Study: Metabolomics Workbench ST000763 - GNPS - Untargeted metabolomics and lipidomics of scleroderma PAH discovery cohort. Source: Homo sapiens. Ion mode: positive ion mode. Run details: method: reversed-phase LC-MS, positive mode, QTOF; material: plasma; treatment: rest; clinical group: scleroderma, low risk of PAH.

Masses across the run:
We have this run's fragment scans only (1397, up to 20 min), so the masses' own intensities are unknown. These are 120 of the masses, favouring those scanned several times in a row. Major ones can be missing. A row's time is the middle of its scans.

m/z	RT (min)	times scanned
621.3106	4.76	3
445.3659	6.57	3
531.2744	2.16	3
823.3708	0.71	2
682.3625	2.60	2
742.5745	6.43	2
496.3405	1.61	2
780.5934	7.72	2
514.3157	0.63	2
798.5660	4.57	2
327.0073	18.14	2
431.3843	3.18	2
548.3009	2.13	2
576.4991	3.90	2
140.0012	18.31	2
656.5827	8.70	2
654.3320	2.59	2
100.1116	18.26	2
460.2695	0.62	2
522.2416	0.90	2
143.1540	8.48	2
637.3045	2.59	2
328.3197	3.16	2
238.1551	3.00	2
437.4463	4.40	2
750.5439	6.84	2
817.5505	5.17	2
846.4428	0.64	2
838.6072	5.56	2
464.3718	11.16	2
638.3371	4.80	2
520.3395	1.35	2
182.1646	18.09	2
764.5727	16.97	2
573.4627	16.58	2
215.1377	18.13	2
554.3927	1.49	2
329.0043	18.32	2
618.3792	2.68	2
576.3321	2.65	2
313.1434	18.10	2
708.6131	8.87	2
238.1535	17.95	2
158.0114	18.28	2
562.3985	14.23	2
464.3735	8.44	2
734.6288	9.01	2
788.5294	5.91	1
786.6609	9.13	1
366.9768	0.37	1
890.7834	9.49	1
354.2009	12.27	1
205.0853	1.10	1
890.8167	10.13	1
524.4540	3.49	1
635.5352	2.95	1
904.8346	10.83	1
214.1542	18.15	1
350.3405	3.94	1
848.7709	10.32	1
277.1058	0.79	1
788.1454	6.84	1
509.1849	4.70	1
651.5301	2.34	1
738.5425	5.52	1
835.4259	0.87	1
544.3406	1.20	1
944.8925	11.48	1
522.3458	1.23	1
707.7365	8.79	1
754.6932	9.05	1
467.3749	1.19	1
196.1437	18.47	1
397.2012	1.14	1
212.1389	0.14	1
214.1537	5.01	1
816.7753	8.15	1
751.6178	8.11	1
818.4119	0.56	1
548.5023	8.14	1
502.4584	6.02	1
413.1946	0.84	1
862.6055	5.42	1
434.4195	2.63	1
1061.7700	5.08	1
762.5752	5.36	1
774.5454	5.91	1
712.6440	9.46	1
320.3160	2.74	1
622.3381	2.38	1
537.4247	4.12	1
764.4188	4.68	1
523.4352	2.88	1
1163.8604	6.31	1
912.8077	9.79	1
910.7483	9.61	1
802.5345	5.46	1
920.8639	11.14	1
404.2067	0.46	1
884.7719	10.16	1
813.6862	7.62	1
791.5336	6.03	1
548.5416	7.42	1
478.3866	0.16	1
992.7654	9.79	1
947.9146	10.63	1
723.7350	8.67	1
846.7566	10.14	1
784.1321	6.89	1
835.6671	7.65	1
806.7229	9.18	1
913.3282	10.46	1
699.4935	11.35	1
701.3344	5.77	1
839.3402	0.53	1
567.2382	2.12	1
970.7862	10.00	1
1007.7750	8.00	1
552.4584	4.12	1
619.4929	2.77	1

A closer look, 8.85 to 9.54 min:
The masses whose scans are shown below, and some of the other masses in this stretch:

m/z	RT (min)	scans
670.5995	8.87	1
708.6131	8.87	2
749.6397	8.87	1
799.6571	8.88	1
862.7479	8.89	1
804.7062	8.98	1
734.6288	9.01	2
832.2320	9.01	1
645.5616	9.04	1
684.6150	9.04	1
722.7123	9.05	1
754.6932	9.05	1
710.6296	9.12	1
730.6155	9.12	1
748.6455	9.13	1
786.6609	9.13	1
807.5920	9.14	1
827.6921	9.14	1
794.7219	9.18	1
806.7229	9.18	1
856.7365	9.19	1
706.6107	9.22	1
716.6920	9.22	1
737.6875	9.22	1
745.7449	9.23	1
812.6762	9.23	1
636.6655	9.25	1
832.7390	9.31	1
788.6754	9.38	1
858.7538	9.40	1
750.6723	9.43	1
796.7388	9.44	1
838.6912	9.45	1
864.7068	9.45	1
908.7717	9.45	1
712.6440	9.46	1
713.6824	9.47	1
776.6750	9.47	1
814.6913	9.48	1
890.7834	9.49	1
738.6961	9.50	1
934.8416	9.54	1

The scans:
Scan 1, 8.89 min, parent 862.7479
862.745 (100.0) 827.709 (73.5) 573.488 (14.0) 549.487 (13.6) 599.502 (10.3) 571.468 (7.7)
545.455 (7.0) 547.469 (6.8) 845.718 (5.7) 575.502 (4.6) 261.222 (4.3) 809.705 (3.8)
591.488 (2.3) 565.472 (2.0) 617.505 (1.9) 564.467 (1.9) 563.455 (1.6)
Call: Likely formula C53H96O7 ([M+NH4]+, ion C53H100NO7+).
Peak formulas, by exact mass:
862.745: C53H100NO7+ precursor
827.709: C53H95O6+
809.705: C53H93O5+
575.502: C37H67O4+
573.488: C37H65O4+
549.487: C35H65O4+
547.469: C35H63O4+
545.455: C35H61O4+
261.222: C18H29O+

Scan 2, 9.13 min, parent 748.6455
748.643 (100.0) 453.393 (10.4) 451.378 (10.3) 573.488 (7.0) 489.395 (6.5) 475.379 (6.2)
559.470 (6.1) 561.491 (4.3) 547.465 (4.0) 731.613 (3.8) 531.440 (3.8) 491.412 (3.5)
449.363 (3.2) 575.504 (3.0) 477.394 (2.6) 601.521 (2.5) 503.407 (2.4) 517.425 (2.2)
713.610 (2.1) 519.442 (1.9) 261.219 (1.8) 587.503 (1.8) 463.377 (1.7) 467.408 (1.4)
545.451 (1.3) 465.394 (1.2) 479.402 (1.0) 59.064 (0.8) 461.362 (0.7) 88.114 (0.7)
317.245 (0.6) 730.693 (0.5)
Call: [M+NH4]+ of TG 43:3, C46H82O6 (rule-based lipid annotation).
Peak formulas, by exact mass:
748.643: C46H86NO6+ precursor
713.610: C46H81O5+
601.521: C39H69O4+
587.503: C38H67O4+
575.504: C37H67O4+
573.488: C37H65O4+
561.491: C36H65O4+
559.470: C36H63O4+
531.440: C34H59O4+
519.442: C33H59O4+
517.425: C33H57O4+
491.412: C31H55O4+
489.395: C31H53O4+
477.394: C30H53O4+
475.379: C30H51O4+
467.408: C29H55O4+
465.394: C29H53O4+
463.377: C29H51O4+
461.362: C29H49O4+
453.393: C28H53O4+
451.378: C28H51O4+
449.363: C28H49O4+

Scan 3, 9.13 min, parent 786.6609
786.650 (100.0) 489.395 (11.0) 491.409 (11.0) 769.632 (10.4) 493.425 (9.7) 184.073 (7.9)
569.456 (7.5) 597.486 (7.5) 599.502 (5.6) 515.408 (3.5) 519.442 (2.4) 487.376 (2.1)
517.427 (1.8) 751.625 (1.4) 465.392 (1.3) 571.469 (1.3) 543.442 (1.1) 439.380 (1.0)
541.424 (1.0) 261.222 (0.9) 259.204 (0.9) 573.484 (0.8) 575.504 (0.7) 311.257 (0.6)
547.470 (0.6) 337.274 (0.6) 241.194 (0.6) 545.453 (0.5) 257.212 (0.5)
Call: Level 3: TG 46:5 | C49H84O6 | [M+NH4]+.
Peak formulas, by exact mass:
769.632: C49H85O6+
751.625: C49H83O5+
599.502: C39H67O4+
597.486: C39H65O4+
575.504: C37H67O4+
569.456: C37H61O4+
547.470: C35H63O4+
543.442: C35H59O4+
541.424: C35H57O4+
519.442: C33H59O4+
517.427: C33H57O4+
515.408: C33H55O4+
493.425: C31H57O4+
491.409: C31H55O4+
489.395: C31H53O4+
487.376: C31H51O4+
465.392: C29H53O4+
439.380: C27H51O4+
337.274: C21H37O3+
311.257: C19H35O3+
261.222: C18H29O+
257.212: C15H29O3+
241.194: C18H25+

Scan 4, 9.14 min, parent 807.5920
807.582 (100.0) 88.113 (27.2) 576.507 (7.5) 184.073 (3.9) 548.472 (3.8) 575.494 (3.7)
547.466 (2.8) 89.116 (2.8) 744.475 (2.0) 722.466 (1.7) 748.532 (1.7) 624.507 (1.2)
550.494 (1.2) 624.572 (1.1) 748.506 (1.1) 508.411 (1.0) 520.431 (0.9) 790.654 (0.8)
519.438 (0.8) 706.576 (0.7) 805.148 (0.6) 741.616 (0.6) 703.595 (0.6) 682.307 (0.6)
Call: Elutes with scan 3, and together they fit one molecule, C49H84O6, as [M+NH4]+ there and [M+K]+ here. The ion is then C49H84KO6+.

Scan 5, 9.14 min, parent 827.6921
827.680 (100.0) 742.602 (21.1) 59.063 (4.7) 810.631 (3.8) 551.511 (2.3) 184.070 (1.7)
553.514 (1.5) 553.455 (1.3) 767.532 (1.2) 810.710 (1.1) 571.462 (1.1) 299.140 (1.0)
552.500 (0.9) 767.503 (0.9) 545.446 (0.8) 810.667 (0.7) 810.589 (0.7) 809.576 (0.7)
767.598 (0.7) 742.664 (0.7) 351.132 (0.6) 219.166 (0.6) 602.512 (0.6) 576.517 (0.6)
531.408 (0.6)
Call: Tentative composition C51H91N2O6+. Another ion of the same compound would help confirm this.

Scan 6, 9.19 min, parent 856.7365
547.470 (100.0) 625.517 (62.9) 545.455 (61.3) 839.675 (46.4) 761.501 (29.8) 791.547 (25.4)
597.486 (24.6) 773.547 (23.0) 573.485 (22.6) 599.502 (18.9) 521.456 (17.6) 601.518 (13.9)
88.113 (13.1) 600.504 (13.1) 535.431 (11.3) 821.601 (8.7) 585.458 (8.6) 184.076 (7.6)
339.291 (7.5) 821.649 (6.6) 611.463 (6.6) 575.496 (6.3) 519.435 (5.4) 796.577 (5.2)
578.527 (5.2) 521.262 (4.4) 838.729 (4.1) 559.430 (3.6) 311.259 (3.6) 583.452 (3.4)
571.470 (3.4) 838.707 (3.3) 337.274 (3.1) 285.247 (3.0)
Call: The ion is C54H98NO6+.
Peak formulas, by exact mass:
838.729: C54H96NO5+
625.517: C41H69O4+
601.518: C39H69O4+
599.502: C39H67O4+
597.486: C39H65O4+
573.485: C37H65O4+
547.470: C35H63O4+
545.455: C35H61O4+
521.456: C33H61O4+
339.291: C21H39O3+
184.076: C12H10NO+

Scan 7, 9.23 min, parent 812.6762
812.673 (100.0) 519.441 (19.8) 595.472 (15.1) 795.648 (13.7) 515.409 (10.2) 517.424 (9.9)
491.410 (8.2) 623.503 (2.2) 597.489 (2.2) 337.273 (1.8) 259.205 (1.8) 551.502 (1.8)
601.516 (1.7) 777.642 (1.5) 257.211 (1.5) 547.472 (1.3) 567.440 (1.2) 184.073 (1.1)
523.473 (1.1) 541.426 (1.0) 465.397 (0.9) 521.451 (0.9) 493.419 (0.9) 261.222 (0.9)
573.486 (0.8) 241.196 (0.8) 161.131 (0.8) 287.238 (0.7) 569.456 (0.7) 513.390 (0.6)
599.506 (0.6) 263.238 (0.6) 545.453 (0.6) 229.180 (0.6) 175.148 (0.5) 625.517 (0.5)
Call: Level 3: TG 48:6 | C51H86O6 | [M+NH4]+.
Peak formulas, by exact mass:
812.673: C51H90NO6+ precursor
795.648: C51H87O6+
777.642: C51H85O5+
623.503: C41H67O4+
601.516: C39H69O4+
597.489: C39H65O4+
595.472: C39H63O4+
573.486: C37H65O4+
567.440: C37H59O4+
551.502: C35H67O4+
547.472: C35H63O4+
541.426: C35H57O4+
523.473: C33H63O4+
519.441: C33H59O4+
517.424: C33H57O4+
515.409: C33H55O4+
491.410: C31H55O4+
337.273: C21H37O3+
261.222: C18H29O+
259.205: C18H27O+
257.211: C15H29O3+
241.196: C18H25+

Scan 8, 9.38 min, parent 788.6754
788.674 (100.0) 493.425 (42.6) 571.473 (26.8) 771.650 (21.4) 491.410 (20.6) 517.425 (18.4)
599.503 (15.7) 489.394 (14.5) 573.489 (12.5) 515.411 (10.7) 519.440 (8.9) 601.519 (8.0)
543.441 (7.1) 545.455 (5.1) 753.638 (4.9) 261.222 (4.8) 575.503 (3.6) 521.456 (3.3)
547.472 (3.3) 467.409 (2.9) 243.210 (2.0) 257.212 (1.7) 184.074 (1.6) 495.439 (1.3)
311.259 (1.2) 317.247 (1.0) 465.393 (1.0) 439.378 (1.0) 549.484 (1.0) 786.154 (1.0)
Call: Lipid: TG 46:4 (C49H86O6, [M+NH4]+).
Peak formulas, by exact mass:
788.674: C49H90NO6+ precursor
771.650: C49H87O6+
753.638: C49H85O5+
601.519: C39H69O4+
599.503: C39H67O4+
575.503: C37H67O4+
573.489: C37H65O4+
571.473: C37H63O4+
547.472: C35H63O4+
545.455: C35H61O4+
543.441: C35H59O4+
521.456: C33H61O4+
519.440: C33H59O4+
517.425: C33H57O4+
515.411: C33H55O4+
493.425: C31H57O4+
491.410: C31H55O4+
489.394: C31H53O4+
467.409: C29H55O4+
261.222: C18H29O+
257.212: C15H29O3+
243.210: C18H27+

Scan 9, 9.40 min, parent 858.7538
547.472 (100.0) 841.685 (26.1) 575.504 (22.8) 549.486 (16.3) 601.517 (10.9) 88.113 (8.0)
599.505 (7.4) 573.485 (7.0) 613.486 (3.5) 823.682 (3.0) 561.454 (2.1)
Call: Level 3: TG 51:4 | C54H96O6 | [M+NH4]+.
Peak formulas, by exact mass:
601.517: C39H69O4+
599.505: C39H67O4+
575.504: C37H67O4+
573.485: C37H65O4+
549.486: C35H65O4+
547.472: C35H63O4+

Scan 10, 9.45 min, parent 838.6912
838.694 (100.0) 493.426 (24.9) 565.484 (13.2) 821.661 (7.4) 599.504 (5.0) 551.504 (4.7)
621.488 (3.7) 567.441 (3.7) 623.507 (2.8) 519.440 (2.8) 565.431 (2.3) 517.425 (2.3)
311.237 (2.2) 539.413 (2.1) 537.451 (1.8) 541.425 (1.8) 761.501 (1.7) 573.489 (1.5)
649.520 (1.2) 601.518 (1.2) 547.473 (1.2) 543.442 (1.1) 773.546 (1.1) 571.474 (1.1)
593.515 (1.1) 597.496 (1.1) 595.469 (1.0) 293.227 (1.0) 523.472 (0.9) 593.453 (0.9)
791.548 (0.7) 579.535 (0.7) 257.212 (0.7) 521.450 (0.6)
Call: triacylglycerol; TG 50:7; C53H88O6; [M+NH4]+.
Peak formulas, by exact mass:
838.694: C53H92NO6+ precursor
821.661: C53H89O6+
649.520: C43H69O4+
623.507: C41H67O4+
621.488: C41H65O4+
601.518: C39H69O4+
599.504: C39H67O4+
593.515: C37H69O5+
573.489: C37H65O4+
571.474: C37H63O4+
567.441: C37H59O4+
565.484: C35H65O5+
551.504: C35H67O4+
547.473: C35H63O4+
543.442: C35H59O4+
541.425: C35H57O4+
539.413: C35H55O4+
537.451: C33H61O5+
519.440: C33H59O4+
517.425: C33H57O4+
493.426: C31H57O4+
311.237: C22H31O+

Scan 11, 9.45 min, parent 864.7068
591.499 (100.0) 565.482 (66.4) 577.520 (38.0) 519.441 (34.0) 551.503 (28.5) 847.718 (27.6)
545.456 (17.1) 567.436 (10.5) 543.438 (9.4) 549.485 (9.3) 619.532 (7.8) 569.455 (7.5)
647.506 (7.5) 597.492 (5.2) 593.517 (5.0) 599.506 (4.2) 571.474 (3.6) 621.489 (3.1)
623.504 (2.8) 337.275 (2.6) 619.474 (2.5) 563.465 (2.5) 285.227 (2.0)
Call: Tentative composition C55H94NO6+.
Peak formulas, by exact mass:
647.506: C43H67O4+
619.532: C39H71O5+
591.499: C37H67O5+
577.520: C37H69O4+
569.455: C37H61O4+
565.482: C35H65O5+
551.503: C35H67O4+
545.456: C35H61O4+
519.441: C33H59O4+

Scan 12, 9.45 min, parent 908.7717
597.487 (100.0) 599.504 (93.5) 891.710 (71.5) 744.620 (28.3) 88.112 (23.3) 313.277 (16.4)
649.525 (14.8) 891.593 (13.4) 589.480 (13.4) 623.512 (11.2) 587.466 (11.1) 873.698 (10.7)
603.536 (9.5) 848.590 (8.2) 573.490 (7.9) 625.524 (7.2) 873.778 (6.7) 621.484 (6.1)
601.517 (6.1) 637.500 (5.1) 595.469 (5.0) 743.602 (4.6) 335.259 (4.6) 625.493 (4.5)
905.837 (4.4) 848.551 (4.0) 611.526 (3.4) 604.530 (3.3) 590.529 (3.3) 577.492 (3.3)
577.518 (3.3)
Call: Precursor ion composition C58H102NO6+; no structure assigned.
Peak formulas, by exact mass:
649.525: C39H71NO6+•
623.512: C37H69NO6+•
603.536: C39H71O4+
601.517: C39H69O4+
599.504: C39H67O4+
597.487: C39H65O4+
589.480: C37H65O5+
587.466: C37H63O5+
573.490: C37H65O4+
335.259: C21H35O3+
313.277: C22H35N+•
88.112: C5H14N+

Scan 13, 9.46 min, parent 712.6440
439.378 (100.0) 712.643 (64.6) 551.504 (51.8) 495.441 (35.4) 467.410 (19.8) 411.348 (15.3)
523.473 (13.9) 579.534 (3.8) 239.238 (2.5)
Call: [M+NH4]+ of TG 40:0, C43H82O6 (rule-based lipid annotation). Only the total of carbons and double bonds is known.
Peak formulas, by exact mass:
712.643: C43H86NO6+ precursor
551.504: C35H67O4+
523.473: C33H63O4+
495.441: C31H59O4+
467.410: C29H55O4+
439.378: C27H51O4+
411.348: C25H47O4+

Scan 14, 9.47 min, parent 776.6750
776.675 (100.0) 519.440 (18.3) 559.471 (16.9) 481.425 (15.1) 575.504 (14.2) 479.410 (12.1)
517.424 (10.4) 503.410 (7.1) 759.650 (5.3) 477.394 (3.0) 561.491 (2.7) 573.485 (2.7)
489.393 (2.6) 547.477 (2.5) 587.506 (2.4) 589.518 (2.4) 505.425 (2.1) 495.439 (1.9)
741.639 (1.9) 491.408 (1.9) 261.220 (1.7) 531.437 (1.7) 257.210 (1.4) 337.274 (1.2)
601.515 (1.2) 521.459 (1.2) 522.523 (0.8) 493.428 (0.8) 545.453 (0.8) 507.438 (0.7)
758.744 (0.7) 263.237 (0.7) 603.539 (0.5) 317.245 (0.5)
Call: Level 3: TG 45:3 | C48H86O6 | [M+NH4]+.
Peak formulas, by exact mass:
776.675: C48H90NO6+ precursor
759.650: C48H87O6+
741.639: C48H85O5+
589.518: C38H69O4+
587.506: C38H67O4+
575.504: C37H67O4+
573.485: C37H65O4+
561.491: C36H65O4+
559.471: C36H63O4+
522.523: C34H68NO2+
521.459: C33H61O4+
519.440: C33H59O4+
517.424: C33H57O4+
505.425: C32H57O4+
503.410: C32H55O4+
495.439: C31H59O4+
493.428: C31H57O4+
491.408: C31H55O4+
489.393: C31H53O4+
481.425: C30H57O4+
479.410: C30H55O4+
477.394: C30H53O4+
337.274: C21H37O3+
261.220: C18H29O+

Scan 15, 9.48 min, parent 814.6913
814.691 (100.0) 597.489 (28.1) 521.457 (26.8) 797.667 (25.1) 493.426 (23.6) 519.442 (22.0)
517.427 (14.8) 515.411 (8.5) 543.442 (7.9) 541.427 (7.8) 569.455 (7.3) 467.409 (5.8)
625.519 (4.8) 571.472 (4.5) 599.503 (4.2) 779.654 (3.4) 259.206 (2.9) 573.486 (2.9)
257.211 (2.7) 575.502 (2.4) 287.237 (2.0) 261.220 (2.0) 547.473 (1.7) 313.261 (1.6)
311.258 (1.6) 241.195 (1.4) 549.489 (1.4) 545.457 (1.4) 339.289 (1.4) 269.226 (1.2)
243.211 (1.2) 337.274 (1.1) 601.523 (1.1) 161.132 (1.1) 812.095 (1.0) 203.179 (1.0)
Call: Level 3: TG 48:5 | C51H88O6 | [M+NH4]+. Sum composition; the individual chains are not resolved.
Peak formulas, by exact mass:
814.691: C51H92NO6+ precursor
797.667: C51H89O6+
779.654: C51H87O5+
625.519: C41H69O4+
599.503: C39H67O4+
597.489: C39H65O4+
575.502: C37H67O4+
573.486: C37H65O4+
571.472: C37H63O4+
569.455: C37H61O4+
549.489: C35H65O4+
547.473: C35H63O4+
545.457: C35H61O4+
543.442: C35H59O4+
541.427: C35H57O4+
521.457: C33H61O4+
519.442: C33H59O4+
517.427: C33H57O4+
515.411: C33H55O4+
493.426: C31H57O4+
467.409: C29H55O4+
339.289: C21H39O3+
337.274: C21H37O3+
311.258: C19H35O3+
287.237: C20H31O+
269.226: C20H29+
261.220: C18H29O+
259.206: C18H27O+
257.211: C15H29O3+
243.211: C18H27+
241.195: C18H25+

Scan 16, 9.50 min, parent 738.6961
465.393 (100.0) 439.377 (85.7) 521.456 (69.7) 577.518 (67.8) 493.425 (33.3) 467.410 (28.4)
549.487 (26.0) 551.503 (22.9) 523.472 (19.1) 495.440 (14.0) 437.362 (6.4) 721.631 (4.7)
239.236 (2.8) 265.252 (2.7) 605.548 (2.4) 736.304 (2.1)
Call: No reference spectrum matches. Formula candidates: C46H92NO5+, score 0.62. If right, neutral C46H88O5, [M+NH4]+. Under C46H92NO5+: fragments: 551.503 C35H67O4+, 523.472 C33H63O4+, 495.440 C31H59O4+, 467.410 C29H55O4+, 439.377 C27H51O4+.

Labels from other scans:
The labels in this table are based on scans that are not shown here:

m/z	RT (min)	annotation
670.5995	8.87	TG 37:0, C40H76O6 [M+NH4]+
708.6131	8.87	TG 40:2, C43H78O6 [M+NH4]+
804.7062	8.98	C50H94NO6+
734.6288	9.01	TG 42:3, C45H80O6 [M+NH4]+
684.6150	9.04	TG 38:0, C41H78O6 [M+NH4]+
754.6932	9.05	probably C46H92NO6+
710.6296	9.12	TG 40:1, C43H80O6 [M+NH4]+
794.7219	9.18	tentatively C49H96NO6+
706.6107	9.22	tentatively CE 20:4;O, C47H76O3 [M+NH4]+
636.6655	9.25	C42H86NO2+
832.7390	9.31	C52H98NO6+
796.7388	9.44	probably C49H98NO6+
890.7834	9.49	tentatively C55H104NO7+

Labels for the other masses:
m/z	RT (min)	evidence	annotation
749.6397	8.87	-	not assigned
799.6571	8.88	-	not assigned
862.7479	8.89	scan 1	probably C53H96O7 [M+NH4]+
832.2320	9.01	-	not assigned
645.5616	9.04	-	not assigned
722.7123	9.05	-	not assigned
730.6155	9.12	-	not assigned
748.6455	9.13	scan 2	TG 43:3, C46H82O6 [M+NH4]+
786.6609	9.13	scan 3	TG 46:5, C49H84O6 [M+NH4]+
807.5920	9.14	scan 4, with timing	probably [M+K]+ of the molecule that gives 786.6609 (TG 46:5)
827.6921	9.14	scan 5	tentatively C51H91N2O6+
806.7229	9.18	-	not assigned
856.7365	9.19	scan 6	C54H98NO6+
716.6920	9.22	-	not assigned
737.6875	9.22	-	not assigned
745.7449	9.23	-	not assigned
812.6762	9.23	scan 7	TG 48:6, C51H86O6 [M+NH4]+
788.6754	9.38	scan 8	TG 46:4, C49H86O6 [M+NH4]+
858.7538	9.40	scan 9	TG 51:4, C54H96O6 [M+NH4]+
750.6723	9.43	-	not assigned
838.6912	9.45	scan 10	TG 50:7, C53H88O6 [M+NH4]+
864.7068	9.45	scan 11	tentatively C55H94NO6+
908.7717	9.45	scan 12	C58H102NO6+
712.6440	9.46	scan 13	TG 40:0, C43H82O6 [M+NH4]+
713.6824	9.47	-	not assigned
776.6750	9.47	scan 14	TG 45:3, C48H86O6 [M+NH4]+
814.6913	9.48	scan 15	TG 48:5, C51H88O6 [M+NH4]+
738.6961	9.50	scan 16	not assigned
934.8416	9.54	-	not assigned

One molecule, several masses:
- At 9.13 min, 2 masses probably come from one molecule, TG 46:5 (C49H84O6): 786.6609 [M+NH4]+ and 807.5920 [M+K]+.